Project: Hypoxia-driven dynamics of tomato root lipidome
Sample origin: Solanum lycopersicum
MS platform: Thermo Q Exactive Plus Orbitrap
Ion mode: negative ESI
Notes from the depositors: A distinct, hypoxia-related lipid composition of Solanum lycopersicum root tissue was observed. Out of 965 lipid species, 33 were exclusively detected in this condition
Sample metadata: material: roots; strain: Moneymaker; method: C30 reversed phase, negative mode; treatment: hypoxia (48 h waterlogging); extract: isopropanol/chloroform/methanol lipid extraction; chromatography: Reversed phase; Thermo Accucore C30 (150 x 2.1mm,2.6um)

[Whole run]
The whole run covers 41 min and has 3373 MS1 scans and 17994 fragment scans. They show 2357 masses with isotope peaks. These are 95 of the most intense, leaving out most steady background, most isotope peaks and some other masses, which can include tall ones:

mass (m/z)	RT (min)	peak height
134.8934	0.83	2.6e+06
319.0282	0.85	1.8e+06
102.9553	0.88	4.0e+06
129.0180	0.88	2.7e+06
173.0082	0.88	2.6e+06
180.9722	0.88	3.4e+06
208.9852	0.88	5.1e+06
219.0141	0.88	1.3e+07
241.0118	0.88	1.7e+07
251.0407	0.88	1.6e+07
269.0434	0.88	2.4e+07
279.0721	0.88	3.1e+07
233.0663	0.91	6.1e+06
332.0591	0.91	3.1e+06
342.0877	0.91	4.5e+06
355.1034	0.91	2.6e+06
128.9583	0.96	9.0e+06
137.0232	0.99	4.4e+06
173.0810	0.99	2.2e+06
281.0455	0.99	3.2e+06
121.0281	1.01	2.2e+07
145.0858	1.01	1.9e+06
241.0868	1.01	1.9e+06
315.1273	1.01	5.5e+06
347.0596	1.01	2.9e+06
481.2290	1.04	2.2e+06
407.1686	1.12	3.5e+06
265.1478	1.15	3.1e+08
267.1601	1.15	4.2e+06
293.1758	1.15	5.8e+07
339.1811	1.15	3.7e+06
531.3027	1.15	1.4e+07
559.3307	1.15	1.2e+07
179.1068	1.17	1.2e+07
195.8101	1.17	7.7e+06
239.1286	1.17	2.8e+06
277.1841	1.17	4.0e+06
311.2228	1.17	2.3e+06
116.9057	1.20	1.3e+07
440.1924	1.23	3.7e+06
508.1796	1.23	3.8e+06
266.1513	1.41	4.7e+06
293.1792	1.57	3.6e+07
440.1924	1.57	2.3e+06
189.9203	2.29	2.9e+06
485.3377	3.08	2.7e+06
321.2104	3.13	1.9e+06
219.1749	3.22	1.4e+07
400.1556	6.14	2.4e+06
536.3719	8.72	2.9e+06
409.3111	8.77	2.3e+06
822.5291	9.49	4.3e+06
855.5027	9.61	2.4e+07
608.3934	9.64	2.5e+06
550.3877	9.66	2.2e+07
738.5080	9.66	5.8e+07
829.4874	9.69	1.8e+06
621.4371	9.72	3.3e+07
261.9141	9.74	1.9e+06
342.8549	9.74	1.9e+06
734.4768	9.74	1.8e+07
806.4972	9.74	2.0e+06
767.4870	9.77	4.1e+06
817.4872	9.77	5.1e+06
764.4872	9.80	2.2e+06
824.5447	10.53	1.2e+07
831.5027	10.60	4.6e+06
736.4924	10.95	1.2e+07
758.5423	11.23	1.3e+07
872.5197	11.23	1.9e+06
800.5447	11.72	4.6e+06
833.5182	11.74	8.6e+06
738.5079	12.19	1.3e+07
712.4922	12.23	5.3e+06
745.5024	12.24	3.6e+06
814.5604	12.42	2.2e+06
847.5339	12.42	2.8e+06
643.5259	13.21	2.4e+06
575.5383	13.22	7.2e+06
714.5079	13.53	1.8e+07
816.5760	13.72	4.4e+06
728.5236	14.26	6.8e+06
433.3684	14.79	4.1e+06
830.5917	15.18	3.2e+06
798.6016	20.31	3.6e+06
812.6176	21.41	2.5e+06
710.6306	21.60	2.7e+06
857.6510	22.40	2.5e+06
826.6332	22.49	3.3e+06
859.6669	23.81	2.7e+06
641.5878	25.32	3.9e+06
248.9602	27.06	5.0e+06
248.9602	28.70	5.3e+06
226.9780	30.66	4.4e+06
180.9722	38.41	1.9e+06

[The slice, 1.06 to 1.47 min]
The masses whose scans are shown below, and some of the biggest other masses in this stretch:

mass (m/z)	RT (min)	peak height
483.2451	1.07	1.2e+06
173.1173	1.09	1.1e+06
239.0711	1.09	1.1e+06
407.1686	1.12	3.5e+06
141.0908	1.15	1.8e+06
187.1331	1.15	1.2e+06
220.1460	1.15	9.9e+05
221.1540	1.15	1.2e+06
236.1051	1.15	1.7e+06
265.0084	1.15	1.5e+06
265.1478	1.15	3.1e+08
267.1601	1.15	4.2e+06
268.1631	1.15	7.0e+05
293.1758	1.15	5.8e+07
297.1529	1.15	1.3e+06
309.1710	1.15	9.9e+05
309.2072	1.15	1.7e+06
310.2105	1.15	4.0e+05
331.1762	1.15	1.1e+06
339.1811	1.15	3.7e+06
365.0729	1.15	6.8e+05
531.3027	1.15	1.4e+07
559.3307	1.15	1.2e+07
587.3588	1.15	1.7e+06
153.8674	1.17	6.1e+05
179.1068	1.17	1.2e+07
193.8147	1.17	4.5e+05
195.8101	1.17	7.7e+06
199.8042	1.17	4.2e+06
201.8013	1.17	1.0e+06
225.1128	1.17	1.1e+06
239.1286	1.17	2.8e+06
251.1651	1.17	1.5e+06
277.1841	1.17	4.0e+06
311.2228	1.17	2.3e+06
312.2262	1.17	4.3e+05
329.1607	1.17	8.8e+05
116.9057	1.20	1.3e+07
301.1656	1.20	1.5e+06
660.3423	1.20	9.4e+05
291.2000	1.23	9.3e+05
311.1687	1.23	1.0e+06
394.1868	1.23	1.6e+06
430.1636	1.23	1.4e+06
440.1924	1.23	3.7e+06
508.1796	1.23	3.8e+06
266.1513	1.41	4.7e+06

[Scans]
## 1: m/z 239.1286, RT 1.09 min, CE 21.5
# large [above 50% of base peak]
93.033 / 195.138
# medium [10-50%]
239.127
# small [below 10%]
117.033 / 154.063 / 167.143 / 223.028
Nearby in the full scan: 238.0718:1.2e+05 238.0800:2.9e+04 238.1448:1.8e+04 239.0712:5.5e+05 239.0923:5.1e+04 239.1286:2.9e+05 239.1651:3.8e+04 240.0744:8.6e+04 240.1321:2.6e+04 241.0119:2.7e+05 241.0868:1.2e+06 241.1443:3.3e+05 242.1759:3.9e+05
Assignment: Ion formula probably C13H19O4-. This scan alone may not settle the call. The spectrum may be mixed.

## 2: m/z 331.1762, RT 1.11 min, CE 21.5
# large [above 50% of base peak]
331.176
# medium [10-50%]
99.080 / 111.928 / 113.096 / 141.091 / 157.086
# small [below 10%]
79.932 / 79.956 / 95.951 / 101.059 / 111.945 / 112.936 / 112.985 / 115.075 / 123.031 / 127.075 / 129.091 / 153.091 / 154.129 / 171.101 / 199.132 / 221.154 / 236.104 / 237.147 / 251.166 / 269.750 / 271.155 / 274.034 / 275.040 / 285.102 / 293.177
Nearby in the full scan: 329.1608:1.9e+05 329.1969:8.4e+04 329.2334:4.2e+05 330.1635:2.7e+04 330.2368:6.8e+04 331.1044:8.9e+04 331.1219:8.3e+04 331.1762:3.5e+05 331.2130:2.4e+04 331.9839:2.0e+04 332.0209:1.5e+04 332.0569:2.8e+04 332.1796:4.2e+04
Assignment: Ion formula probably C16H27O7-. This ion alone may not settle the call.

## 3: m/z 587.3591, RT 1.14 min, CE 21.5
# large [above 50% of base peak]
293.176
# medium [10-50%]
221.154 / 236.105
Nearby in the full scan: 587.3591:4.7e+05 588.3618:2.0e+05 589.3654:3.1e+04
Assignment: Ion formula probably C34H51O8-. Confidence 0.77.
Annotated peaks: 221.154 C14H21O2-; 236.105 C13H16O4-•; 293.176 C17H25O4-

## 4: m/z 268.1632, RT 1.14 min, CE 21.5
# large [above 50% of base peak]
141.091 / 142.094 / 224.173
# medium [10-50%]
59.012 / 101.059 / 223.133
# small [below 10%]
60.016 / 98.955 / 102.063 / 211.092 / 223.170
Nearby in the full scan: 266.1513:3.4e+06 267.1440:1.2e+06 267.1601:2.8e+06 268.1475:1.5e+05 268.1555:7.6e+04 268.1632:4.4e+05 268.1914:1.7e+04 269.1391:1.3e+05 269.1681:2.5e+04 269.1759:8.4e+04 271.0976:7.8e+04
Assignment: The ion is C15H23O4-. The selected precursor is its M+1 isotope peak.

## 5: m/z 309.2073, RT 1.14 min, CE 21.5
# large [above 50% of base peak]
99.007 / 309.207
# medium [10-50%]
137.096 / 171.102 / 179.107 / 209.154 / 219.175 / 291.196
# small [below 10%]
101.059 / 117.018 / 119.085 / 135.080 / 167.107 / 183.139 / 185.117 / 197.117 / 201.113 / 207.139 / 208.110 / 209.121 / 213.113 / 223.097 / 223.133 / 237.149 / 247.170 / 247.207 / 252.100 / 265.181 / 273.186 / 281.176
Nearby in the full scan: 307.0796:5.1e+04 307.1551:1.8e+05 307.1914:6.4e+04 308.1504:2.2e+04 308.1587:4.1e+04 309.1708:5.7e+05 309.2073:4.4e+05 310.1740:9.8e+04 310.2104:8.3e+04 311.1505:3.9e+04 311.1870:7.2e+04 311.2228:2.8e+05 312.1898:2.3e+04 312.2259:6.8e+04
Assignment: The ion is C18H29O4-. Confidence 1.00. Class: Fatty Acyls. The spectrum may be mixed.
Annotated peaks: 167.107 C10H15O2-; 171.102 C9H15O3-; 179.107 C11H15O2-; 183.139 C11H19O2-; 185.117 C10H17O3-; 201.113 C10H17O4-; 207.139 C13H19O2-; 209.154 C13H21O2-; 213.113 C11H17O4- (loss of C7H12); 219.175 C15H23O- (loss of C3H6O3); 223.097 C12H15O4- (loss of C6H14); 223.133 C13H19O3- (loss of C5H10O); 247.170 C16H23O2- (loss of C2H6O2); 265.181 C16H25O3- (loss of C2H4O); 273.186 C18H25O2- (loss of 2 H2O); 281.176 C16H25O4- (loss of C2H4); 291.196 C18H27O3- (loss of H2O); 309.207 precursor

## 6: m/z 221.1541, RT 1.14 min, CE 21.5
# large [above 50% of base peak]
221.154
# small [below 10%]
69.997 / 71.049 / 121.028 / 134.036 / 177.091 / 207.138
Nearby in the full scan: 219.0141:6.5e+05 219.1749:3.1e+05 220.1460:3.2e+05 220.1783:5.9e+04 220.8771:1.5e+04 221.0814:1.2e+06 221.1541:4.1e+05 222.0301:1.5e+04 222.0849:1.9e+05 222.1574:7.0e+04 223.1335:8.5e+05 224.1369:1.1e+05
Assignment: Appears at about the same time as scan 3, whose fragments include this mass, so it may be a piece broken off in the ion source. Going by this scan only: Ion formula probably C14H21O2-. This scan alone may not settle the call. The spectrum may be mixed.

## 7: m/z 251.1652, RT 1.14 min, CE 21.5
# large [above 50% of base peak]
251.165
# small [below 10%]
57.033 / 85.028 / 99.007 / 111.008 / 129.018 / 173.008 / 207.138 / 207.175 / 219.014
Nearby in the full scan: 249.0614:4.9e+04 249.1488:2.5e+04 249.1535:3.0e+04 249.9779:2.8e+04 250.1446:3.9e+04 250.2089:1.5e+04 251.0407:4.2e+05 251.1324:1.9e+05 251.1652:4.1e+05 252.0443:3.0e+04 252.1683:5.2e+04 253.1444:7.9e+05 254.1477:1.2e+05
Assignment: Ion formula probably C15H23O3-. The spectrum may be mixed.

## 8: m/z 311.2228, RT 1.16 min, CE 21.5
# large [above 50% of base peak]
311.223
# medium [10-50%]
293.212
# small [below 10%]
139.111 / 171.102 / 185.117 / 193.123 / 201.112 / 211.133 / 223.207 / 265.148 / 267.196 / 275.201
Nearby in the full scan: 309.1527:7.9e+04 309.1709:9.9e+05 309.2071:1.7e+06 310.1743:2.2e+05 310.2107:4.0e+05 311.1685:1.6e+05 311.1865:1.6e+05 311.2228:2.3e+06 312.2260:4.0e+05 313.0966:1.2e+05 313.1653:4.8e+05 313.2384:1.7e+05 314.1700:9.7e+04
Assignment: The ion is C18H31O4-. This scan alone may not settle the call. Confidence 0.98.
Annotated peaks: 171.102 C9H15O3-; 193.123 C12H17O2-; 201.112 C10H17O4-; 267.196 C16H27O3- (loss of C2H4O); 275.201 C18H27O2- (loss of 2 H2O); 293.212 C18H29O3- (loss of H2O); 311.223 precursor

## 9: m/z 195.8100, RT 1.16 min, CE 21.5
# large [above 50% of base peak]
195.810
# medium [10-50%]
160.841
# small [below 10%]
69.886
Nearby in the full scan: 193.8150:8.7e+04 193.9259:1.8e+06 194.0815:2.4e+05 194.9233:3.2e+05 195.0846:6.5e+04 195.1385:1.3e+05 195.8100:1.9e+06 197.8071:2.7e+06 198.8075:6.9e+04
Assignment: Reads as inorganic or metal-containing ion. This scan alone may not settle the call. Confidence 0.78.

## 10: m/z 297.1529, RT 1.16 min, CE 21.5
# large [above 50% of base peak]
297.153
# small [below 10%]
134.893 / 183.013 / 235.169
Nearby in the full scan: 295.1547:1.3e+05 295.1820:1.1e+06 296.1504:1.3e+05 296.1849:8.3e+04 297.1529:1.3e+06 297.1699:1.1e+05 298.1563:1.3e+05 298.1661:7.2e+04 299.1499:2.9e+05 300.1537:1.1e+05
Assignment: Ion C16H25O3S-, likely [M-H]- of C16H26O3S; structure open. This scan alone may not settle the call. Confidence 0.88.
Annotated peaks: 183.013 C8H7O3S-; 235.169 C15H23O2- (loss of CH2OS); 297.153 precursor
Structure candidates for C16H26O3S [M-H]-, most likely first: 4-decylbenzenesulfonic acid, CCCCCCCCCCc1ccc(S(=O)(=O)O)cc1 (0.09); 2-decylbenzenesulfonic acid, CCCCCCCCCCc1ccccc1S(=O)(=O)O (0.08); none of these (0.83)

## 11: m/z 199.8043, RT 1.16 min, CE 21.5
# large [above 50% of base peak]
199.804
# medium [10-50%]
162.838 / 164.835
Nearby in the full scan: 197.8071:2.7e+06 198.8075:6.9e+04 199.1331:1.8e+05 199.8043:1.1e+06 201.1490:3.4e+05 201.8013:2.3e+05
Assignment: Reads as inorganic or metal-containing ion. This scan alone may not settle the call. Confidence 0.78.

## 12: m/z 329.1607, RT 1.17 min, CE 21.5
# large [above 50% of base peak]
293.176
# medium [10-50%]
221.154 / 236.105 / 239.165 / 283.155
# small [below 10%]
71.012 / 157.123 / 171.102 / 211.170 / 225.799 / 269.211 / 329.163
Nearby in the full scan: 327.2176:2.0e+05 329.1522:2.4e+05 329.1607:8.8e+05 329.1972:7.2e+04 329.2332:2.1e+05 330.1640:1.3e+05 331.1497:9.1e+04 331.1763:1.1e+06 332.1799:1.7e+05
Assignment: Ion formula probably C16H25O7-. This scan alone may not settle the call. Confidence 0.80.
Annotated peaks: 157.123 C9H17O2-; 171.102 C9H15O3-; 211.170 C13H23O2-; 221.154 C14H21O2-; 236.105 C13H16O4-•; 239.165 C14H23O3- (loss of C2H2O4); 283.155 C15H23O5- (loss of CH2O2); 329.163 precursor

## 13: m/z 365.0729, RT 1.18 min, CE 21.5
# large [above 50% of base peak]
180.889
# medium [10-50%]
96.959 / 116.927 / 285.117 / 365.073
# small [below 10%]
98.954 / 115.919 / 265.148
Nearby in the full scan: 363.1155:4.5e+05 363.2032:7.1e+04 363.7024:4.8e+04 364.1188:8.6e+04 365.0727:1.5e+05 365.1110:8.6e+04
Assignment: Reads as inorganic or metal-containing ion. Confidence 0.80.

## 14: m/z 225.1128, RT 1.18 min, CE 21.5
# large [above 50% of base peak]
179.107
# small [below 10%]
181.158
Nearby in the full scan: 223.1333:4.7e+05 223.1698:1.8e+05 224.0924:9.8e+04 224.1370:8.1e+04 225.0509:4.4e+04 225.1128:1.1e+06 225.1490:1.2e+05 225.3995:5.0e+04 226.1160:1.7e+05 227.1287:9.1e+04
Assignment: Ion formula probably C12H17O4-. Confidence 0.55.
Annotated peaks: 179.107 C11H15O2- (loss of CH2O2)

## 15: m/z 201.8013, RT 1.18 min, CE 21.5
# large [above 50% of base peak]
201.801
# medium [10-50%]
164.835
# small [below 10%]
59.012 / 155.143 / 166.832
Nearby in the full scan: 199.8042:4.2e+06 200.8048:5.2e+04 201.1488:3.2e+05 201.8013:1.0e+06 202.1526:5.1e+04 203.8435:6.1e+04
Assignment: Reads as inorganic or metal-containing ion. Confidence 0.80.

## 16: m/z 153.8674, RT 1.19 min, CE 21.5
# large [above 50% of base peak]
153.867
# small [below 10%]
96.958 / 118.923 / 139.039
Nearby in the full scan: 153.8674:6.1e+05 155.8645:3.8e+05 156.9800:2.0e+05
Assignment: Reads as inorganic or metal-containing ion. This scan alone may not settle the call. Confidence 0.78.

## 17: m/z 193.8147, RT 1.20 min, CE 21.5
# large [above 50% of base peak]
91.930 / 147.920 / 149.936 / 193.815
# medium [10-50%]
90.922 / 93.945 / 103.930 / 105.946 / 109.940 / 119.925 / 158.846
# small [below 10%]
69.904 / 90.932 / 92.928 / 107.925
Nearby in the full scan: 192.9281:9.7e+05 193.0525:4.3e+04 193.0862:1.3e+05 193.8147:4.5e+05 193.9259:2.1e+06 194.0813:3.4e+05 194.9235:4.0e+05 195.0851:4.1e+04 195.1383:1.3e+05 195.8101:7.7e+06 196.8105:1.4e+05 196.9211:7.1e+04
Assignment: Reads as inorganic or metal-containing ion. Confidence 0.80. The spectrum may be mixed.

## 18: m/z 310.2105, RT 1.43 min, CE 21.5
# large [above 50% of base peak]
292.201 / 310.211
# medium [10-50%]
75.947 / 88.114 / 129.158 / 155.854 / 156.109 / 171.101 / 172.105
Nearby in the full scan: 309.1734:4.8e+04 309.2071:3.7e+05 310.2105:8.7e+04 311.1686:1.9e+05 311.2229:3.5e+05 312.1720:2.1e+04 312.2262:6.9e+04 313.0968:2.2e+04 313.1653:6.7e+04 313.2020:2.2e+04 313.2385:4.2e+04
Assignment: The ion is C18H29O4-. The selected precursor is its M+1 isotope peak.

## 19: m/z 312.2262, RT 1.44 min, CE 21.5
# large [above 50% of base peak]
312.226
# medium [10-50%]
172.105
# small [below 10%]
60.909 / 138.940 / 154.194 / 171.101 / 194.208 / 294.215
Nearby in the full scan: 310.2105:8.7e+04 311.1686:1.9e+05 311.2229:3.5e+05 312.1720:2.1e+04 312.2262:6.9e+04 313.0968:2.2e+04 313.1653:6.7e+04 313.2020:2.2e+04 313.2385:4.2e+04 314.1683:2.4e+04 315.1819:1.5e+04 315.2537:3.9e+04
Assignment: The ion is C18H31O4-. The selected precursor is its M+1 isotope peak.

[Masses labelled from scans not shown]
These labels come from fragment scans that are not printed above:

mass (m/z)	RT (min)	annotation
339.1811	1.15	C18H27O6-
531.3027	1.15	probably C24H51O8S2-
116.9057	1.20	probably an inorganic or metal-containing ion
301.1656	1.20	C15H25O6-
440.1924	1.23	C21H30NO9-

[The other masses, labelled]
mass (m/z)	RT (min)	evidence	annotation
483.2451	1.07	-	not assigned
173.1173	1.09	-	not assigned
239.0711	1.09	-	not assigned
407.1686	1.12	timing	probably [M+HCOO+HCOONa]- of the molecule that gives 339.1811 (C17H26O4)
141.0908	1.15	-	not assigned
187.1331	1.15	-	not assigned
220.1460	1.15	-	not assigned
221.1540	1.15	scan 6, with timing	C14H21O2-, probably an in-source fragment of the molecule that gives 587.3588 (tentatively C34H51O8-)
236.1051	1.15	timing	probably an in-source fragment of the molecule that gives 587.3588 (tentatively C34H51O8-)
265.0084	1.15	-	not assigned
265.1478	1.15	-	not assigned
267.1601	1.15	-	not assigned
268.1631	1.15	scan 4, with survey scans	probably an isotope peak of 267.1601
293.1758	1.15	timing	probably [M-H]- of the molecule that gives 339.1811 (C17H26O4)
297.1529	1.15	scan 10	probably C16H26O3S [M-H]-
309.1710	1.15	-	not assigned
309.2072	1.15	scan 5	C18H29O4- (the spectrum may be mixed)
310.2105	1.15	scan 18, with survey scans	probably an isotope peak of 309.2072
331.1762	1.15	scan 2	tentatively C16H27O7-
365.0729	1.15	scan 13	probably an inorganic or metal-containing ion
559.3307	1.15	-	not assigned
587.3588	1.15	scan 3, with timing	probably [2M-H]- of the molecule that gives 339.1811 (C17H26O4)
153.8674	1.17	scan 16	probably an inorganic or metal-containing ion
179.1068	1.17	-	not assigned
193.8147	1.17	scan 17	probably an inorganic or metal-containing ion
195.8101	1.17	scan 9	probably an inorganic or metal-containing ion
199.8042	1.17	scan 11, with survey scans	probably an isotope peak of 197.8071
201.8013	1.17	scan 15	probably an inorganic or metal-containing ion
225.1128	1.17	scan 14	tentatively C12H17O4-
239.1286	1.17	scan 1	tentatively C13H19O4- (the spectrum may be mixed)
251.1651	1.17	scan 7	tentatively C15H23O3- (the spectrum may be mixed)
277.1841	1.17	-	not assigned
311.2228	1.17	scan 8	probably C18H31O4-
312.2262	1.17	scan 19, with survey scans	probably an isotope peak of 311.2228
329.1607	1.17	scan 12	tentatively C16H25O7-
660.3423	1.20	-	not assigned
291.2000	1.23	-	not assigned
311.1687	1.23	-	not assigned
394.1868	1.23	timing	probably [M-H]- of the molecule that gives 440.1924 (C20H29NO7)
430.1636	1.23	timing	probably [M+Cl]- of the molecule that gives 440.1924 (C20H29NO7)
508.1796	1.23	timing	probably [M+HCOO+HCOONa]- of the molecule that gives 440.1924 (C20H29NO7)
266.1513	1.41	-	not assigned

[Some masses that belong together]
- At 1.15 min, 4 masses probably come from one molecule, C17H26O4: 339.1811 [M+HCOO]-, 293.1758 [M-H]-, 407.1686 [M+HCOO+HCOONa]- and 587.3588 [2M-H]-.
- At 1.23 min, 4 masses probably come from one molecule, C20H29NO7: 440.1924 [M+HCOO]-, 394.1868 [M-H]-, 430.1636 [M+Cl]- and 508.1796 [M+HCOO+HCOONa]-.